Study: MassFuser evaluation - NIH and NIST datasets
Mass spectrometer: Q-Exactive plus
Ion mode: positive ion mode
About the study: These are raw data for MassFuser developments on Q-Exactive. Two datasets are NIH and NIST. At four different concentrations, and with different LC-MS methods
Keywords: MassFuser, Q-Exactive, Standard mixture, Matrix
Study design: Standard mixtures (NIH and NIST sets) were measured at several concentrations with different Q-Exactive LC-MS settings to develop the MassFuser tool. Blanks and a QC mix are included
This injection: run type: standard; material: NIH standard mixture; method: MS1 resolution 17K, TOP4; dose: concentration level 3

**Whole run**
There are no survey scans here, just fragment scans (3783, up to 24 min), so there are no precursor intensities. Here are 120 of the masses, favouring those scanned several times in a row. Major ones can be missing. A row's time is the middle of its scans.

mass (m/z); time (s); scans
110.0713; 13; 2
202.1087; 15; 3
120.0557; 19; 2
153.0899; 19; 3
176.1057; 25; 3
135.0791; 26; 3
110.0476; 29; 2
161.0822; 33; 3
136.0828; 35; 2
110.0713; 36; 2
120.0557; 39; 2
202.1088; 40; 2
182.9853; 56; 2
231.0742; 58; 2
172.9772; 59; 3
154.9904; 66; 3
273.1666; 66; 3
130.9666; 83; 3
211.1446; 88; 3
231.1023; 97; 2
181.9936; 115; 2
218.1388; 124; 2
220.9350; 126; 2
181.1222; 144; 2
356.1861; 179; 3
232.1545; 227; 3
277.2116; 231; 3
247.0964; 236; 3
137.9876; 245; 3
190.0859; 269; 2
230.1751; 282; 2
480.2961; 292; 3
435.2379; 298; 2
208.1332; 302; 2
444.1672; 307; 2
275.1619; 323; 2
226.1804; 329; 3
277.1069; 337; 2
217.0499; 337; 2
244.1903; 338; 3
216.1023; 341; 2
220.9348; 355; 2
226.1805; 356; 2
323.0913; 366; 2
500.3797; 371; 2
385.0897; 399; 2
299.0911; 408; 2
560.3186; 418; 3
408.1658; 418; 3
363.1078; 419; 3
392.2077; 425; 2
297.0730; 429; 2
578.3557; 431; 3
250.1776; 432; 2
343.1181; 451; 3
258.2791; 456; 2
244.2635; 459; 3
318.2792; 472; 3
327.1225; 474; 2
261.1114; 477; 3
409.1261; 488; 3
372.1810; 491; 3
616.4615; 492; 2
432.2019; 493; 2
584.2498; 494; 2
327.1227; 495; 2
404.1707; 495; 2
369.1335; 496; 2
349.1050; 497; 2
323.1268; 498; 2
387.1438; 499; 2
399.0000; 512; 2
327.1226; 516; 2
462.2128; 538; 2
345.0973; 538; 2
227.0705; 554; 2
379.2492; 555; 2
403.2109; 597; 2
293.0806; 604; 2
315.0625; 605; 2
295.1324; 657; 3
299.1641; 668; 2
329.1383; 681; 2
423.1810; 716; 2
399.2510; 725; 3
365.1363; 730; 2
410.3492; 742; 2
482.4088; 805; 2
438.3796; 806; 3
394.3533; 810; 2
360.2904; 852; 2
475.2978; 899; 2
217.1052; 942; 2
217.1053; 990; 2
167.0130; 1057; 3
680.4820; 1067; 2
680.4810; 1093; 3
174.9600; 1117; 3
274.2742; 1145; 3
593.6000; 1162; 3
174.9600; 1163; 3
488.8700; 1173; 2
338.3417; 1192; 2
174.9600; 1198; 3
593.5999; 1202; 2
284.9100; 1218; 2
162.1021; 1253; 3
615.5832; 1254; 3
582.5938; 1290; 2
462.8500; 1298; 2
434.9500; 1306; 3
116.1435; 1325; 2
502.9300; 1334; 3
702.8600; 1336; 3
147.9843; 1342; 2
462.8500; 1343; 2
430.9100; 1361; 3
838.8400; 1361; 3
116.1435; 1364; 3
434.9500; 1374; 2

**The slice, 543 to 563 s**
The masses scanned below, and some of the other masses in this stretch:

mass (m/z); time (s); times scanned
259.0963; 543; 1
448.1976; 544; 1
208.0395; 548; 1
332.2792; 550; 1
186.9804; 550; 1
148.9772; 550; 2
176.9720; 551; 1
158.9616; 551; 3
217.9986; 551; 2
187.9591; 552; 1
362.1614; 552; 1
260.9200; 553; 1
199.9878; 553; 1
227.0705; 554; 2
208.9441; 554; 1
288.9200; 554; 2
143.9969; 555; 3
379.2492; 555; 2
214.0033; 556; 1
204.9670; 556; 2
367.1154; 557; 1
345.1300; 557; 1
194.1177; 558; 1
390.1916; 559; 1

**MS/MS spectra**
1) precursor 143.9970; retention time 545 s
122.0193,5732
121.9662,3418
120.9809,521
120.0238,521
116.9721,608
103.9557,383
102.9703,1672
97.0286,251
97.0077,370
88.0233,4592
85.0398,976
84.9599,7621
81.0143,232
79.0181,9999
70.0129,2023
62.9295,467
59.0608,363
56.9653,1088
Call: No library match. No formula scored well.

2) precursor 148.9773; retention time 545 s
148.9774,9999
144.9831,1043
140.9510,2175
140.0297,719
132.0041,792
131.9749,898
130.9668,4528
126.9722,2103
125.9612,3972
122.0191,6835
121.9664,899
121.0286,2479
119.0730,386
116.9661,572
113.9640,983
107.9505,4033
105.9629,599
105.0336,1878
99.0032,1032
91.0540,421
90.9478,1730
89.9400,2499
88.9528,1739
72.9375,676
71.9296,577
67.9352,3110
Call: Reads as inorganic or metal-containing ion. Confidence 0.80.

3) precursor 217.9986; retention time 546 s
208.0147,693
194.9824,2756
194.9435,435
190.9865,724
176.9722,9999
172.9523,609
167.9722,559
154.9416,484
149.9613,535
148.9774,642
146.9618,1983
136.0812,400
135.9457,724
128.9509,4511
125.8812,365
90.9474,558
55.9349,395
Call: Reads as inorganic or metal-containing ion. Confidence 0.80.

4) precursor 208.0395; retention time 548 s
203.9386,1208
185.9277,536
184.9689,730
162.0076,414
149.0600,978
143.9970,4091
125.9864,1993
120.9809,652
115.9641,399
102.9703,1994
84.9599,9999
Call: Likely calcium adduct ion: CaC7H10N3O2+. Confidence 0.80.

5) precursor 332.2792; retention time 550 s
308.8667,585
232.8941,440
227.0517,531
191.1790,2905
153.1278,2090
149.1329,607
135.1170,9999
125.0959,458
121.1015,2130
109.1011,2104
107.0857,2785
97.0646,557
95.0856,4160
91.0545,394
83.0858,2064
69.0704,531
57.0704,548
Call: Likely formula C18H34O4 ([M+NH4]+, ion C18H38NO4+). Confidence 0.88.
Candidates for C18H34O4 [M+NH4]+, with the chance of each: 29% CC(C)CC(C)(C#CC(C)(CC(C)C)OCCO)OCCO | 71% something else
Peak formulas, by exact mass: 57.0704 C4H9+ | 69.0704 C5H9+ | 83.0858 C6H11+ | 95.0856 C7H11+ | 97.0646 C6H9O+ | 107.0857 C8H11+ | 109.1011 C8H13+ | 121.1015 C9H13+ | 125.0959 C8H13O+ | 135.1170 C10H15+ | 149.1329 C11H17+ | 153.1278 C10H17O+

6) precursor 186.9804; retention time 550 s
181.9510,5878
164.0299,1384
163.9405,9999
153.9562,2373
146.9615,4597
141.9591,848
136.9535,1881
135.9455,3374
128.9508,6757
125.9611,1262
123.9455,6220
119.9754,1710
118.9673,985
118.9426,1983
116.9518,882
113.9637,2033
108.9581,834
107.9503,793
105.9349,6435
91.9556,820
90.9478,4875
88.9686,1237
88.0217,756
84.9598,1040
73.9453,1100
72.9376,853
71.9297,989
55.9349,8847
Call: Reads as inorganic or metal-containing ion. Confidence 0.80.

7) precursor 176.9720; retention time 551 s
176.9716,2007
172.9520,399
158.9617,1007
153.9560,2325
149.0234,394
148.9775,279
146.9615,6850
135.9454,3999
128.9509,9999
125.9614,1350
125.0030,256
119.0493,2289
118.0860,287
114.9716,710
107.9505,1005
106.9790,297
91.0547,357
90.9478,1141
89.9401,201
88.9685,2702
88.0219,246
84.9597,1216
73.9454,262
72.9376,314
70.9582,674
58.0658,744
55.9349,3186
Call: Reads as inorganic or metal-containing ion. Confidence 0.80.

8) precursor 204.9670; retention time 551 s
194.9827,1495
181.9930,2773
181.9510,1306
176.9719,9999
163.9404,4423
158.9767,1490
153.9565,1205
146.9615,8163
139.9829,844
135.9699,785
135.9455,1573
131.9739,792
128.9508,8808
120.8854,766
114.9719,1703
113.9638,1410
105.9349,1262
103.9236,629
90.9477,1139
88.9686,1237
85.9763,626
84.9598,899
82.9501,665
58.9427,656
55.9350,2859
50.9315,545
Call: Reads as inorganic or metal-containing ion. Confidence 0.80.

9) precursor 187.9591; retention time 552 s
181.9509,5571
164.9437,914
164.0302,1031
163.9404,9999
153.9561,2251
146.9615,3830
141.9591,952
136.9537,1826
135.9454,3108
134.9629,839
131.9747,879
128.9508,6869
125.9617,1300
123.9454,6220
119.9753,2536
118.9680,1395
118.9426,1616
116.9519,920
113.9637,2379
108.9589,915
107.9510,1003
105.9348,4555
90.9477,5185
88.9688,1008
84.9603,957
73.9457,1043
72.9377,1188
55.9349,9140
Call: Reads as inorganic or metal-containing ion. Confidence 0.80.

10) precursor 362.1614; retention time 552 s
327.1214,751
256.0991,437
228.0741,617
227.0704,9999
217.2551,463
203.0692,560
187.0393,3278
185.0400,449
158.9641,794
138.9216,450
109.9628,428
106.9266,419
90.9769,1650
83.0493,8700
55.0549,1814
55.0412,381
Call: Likely formula C19H20O6 ([M+NH4]+, ion C19H24NO6+). Confidence 0.96. Likely class: Coumarins and derivatives.
Candidates for C19H20O6 [M+NH4]+, with the chance of each: 7% CC=C(C)C(=O)OC1c2c(ccc3ccc(=O)oc23)OC1C(C)(C)O | 7% CC(C)=CC(=O)OC1C(O)c2c(ccc3ccc(=O)oc23)OC1(C)C | 4% CC(C)=CC(=O)OC1c2c(ccc3ccc(=O)oc23)OC(C)(C)C1O | 82% something else
Peak formulas, by exact mass: 55.0549 C4H7+ | 83.0493 C5H7O+ | 187.0393 C11H7O3+ | 227.0704 C14H11O3+ | 327.1214 C19H19O5+ (loss of H2O + NH3)

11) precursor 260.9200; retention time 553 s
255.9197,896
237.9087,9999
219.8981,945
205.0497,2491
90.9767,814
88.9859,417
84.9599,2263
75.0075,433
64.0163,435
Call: Reads as inorganic or metal-containing ion. Confidence 0.80.

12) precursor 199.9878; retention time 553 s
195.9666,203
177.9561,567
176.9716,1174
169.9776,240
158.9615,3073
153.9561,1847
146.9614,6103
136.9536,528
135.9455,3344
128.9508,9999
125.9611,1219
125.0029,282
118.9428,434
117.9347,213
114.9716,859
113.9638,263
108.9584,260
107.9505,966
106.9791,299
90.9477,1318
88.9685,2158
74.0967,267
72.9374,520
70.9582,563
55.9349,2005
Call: Reads as inorganic or metal-containing ion. Confidence 0.80.

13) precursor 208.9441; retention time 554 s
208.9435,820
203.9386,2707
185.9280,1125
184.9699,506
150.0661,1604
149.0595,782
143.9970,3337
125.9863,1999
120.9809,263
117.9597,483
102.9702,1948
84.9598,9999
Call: Reads as inorganic or metal-containing ion. Confidence 0.80.

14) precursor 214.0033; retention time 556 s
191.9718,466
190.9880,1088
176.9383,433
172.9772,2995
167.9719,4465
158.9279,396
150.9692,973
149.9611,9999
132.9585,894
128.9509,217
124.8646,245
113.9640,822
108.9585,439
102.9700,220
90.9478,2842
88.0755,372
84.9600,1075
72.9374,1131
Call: Reads as inorganic or metal-containing ion. Confidence 0.80.

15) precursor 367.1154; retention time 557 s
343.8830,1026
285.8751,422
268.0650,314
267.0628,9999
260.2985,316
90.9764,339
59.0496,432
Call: Likely formula C19H20O6 ([M+Na]+, ion C19H20NaO6+). Confidence 0.91. Likely class: Coumarins and derivatives.
Candidates for C19H20O6 [M+Na]+, with the chance of each: 23% Lasepitin, CC=C(C)C(=O)OC1c2c(ccc3ccc(=O)oc23)OC(C)(C)C1O | 5% Isolaserpitin, CC=C(C)C(=O)OC1C(O)c2c(ccc3ccc(=O)oc23)OC1(C)C | 72% something else
Peak formulas, by exact mass: 59.0496 C3H7O+ | 267.0628 C14H12NaO4+

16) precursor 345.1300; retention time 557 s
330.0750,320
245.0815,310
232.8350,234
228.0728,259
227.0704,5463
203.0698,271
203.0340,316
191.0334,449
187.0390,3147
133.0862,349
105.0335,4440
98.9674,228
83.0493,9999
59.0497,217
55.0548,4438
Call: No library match. No formula scored well.

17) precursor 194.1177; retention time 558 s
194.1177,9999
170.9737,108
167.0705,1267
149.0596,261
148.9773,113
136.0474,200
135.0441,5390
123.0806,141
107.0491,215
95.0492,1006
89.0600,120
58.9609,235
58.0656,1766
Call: [M]+ of C11H16NO2; best candidate, uncertain: (4-carboxyphenyl)methyl-trimethylazanium, C[N+](C)(C)Cc1ccc(C(=O)O)cc1. Confidence 0.55.
Candidates for C11H16NO2 [M]+, with the chance of each: 55% (4-carboxyphenyl)methyl-trimethylazanium, C[N+](C)(C)Cc1ccc(C(=O)O)cc1 | 6% (3-carboxyphenyl)methyl-trimethylazanium, C[N+](C)(C)Cc1cccc(C(=O)O)c1 | 39% something else
Peak formulas, by exact mass: 58.0656 C3H8N+ | 95.0492 C6H7O+ (loss of C5H9NO) | 135.0441 C8H7O2+ (loss of C3H9N) | 149.0596 C9H9O2+ (loss of C2H7N) | 194.1177 C11H16NO2+ (precursor)

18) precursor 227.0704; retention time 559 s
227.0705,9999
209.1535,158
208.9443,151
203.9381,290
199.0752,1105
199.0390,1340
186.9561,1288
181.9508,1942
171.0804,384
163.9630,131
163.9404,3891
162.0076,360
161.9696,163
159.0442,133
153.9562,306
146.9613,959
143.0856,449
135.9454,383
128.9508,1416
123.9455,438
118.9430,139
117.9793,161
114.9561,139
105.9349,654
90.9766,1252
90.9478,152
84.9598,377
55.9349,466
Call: Ion formula probably C14H11O3+.

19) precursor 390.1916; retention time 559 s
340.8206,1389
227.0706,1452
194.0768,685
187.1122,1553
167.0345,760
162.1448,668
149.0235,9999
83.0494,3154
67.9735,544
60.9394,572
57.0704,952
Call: Likely formula C21H24O6 ([M+NH4]+, ion C21H28NO6+). Confidence 0.94.
Peak formulas, by exact mass: 57.0704 C4H9+ | 83.0494 C5H7O+ | 149.0235 C8H5O3+ | 167.0345 C8H7O4+ | 187.1122 C13H15O+ | 227.0706 C14H11O3+

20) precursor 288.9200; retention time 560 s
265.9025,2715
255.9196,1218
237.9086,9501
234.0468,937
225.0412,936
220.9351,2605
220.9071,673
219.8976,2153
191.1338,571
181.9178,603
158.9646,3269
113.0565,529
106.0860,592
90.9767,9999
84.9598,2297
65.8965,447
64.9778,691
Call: Reads as inorganic or metal-containing ion. Confidence 0.80.

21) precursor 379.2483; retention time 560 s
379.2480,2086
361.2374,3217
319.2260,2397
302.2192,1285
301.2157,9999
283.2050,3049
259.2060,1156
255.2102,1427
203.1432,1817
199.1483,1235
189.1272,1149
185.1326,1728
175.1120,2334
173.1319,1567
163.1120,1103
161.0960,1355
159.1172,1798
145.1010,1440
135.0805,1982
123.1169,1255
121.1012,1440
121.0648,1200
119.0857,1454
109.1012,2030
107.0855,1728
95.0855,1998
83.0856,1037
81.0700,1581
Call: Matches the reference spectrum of 5-[5-(acetyloxymethyl)-1,2,4a-trimethyl-7-oxo-3,4,8,8a-tetrahydro-2H-naphthalen-1-yl]-3-methylpentanoic acid. Formula C22H34O5, ion [M+H]+, structure C(CC1(C)C(C)CCC2(C)C(COC(C)=O)=CC(=O)CC21)C(C)CC(=O)O. Compound class: Lipids and lipid-like molecules > Prenol lipids.
Peak formulas, by exact mass: 81.0700 C6H9+ | 83.0856 C6H11+ | 95.0855 C7H11+ | 107.0855 C8H11+ | 109.1012 C8H13+ | 119.0857 C9H11+ | 121.0648 C8H9O+ | 121.1012 C9H13+ | 123.1169 C9H15+ | 135.0805 C9H11O+ | 145.1010 C11H13+ | 159.1172 C12H15+ | 161.0960 C11H13O+ | 163.1120 C11H15O+ | 173.1319 C13H17+ | 175.1120 C12H15O+ | 185.1326 C14H17+ | 189.1272 C13H17O+ | 199.1483 C15H19+ | 203.1432 C14H19O+ | 255.2102 C19H27+ | 259.2060 C18H27O+ | 283.2050 C20H27O+ | 301.2157 C20H29O2+ (loss of C2H6O3) | 319.2260 C20H31O3+ (loss of C2H4O2) | 361.2374 C22H33O4+ (loss of H2O) | 379.2480 C22H35O5+ (precursor)

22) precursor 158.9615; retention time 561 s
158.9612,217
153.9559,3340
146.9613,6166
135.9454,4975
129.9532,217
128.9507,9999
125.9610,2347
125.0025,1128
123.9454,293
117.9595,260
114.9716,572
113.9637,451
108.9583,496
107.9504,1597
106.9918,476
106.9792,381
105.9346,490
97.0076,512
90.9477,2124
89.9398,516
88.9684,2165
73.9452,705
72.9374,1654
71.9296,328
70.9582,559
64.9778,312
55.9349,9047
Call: Reads as salt cluster ion. Confidence 0.80.

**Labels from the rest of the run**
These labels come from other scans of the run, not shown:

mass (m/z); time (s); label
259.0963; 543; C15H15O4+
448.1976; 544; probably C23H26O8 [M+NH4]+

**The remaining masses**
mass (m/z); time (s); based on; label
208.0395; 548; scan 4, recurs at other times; probably a calcium adduct ion (perhaps background, or a peak's tail)
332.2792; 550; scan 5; probably C18H34O4 [M+NH4]+
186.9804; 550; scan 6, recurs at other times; probably an inorganic or metal-containing ion (perhaps background, or a peak's tail)
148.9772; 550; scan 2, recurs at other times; probably an inorganic or metal-containing ion (perhaps background, or a peak's tail)
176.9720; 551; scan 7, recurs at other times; probably an inorganic or metal-containing ion (perhaps background, or a peak's tail)
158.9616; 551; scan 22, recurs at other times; probably a salt cluster ion (perhaps background, or a peak's tail)
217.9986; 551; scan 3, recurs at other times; probably an inorganic or metal-containing ion (perhaps background, or a peak's tail)
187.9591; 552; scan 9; probably an inorganic or metal-containing ion
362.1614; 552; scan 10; probably C19H20O6 [M+NH4]+
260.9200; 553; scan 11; probably an inorganic or metal-containing ion
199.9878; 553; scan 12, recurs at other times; probably an inorganic or metal-containing ion (perhaps background, or a peak's tail)
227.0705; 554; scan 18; tentatively C14H11O3+
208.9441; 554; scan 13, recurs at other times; probably an inorganic or metal-containing ion (perhaps background, or a peak's tail)
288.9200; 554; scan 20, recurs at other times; probably an inorganic or metal-containing ion (perhaps background, or a peak's tail)
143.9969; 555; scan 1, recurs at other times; unassigned (perhaps background, or a peak's tail)
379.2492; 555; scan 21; putatively 5-[5-(acetyloxymethyl)-1,2,4a-trimethyl-7-oxo-3,4,8,8a-tetrahydro-2H-naphthalen-1-yl]-3-methylpentanoic acid, C22H34O5 [M+H]+
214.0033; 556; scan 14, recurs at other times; probably an inorganic or metal-containing ion (perhaps background, or a peak's tail)
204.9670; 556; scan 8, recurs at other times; probably an inorganic or metal-containing ion (perhaps background, or a peak's tail)
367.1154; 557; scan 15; probably C19H20O6 [M+Na]+
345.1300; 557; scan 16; unassigned
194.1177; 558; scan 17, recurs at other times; tentatively (4-carboxyphenyl)methyl-trimethylazanium, C11H16NO2 [M]+, usually a lab contaminant (perhaps background, or a peak's tail)
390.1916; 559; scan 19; probably C21H24O6 [M+NH4]+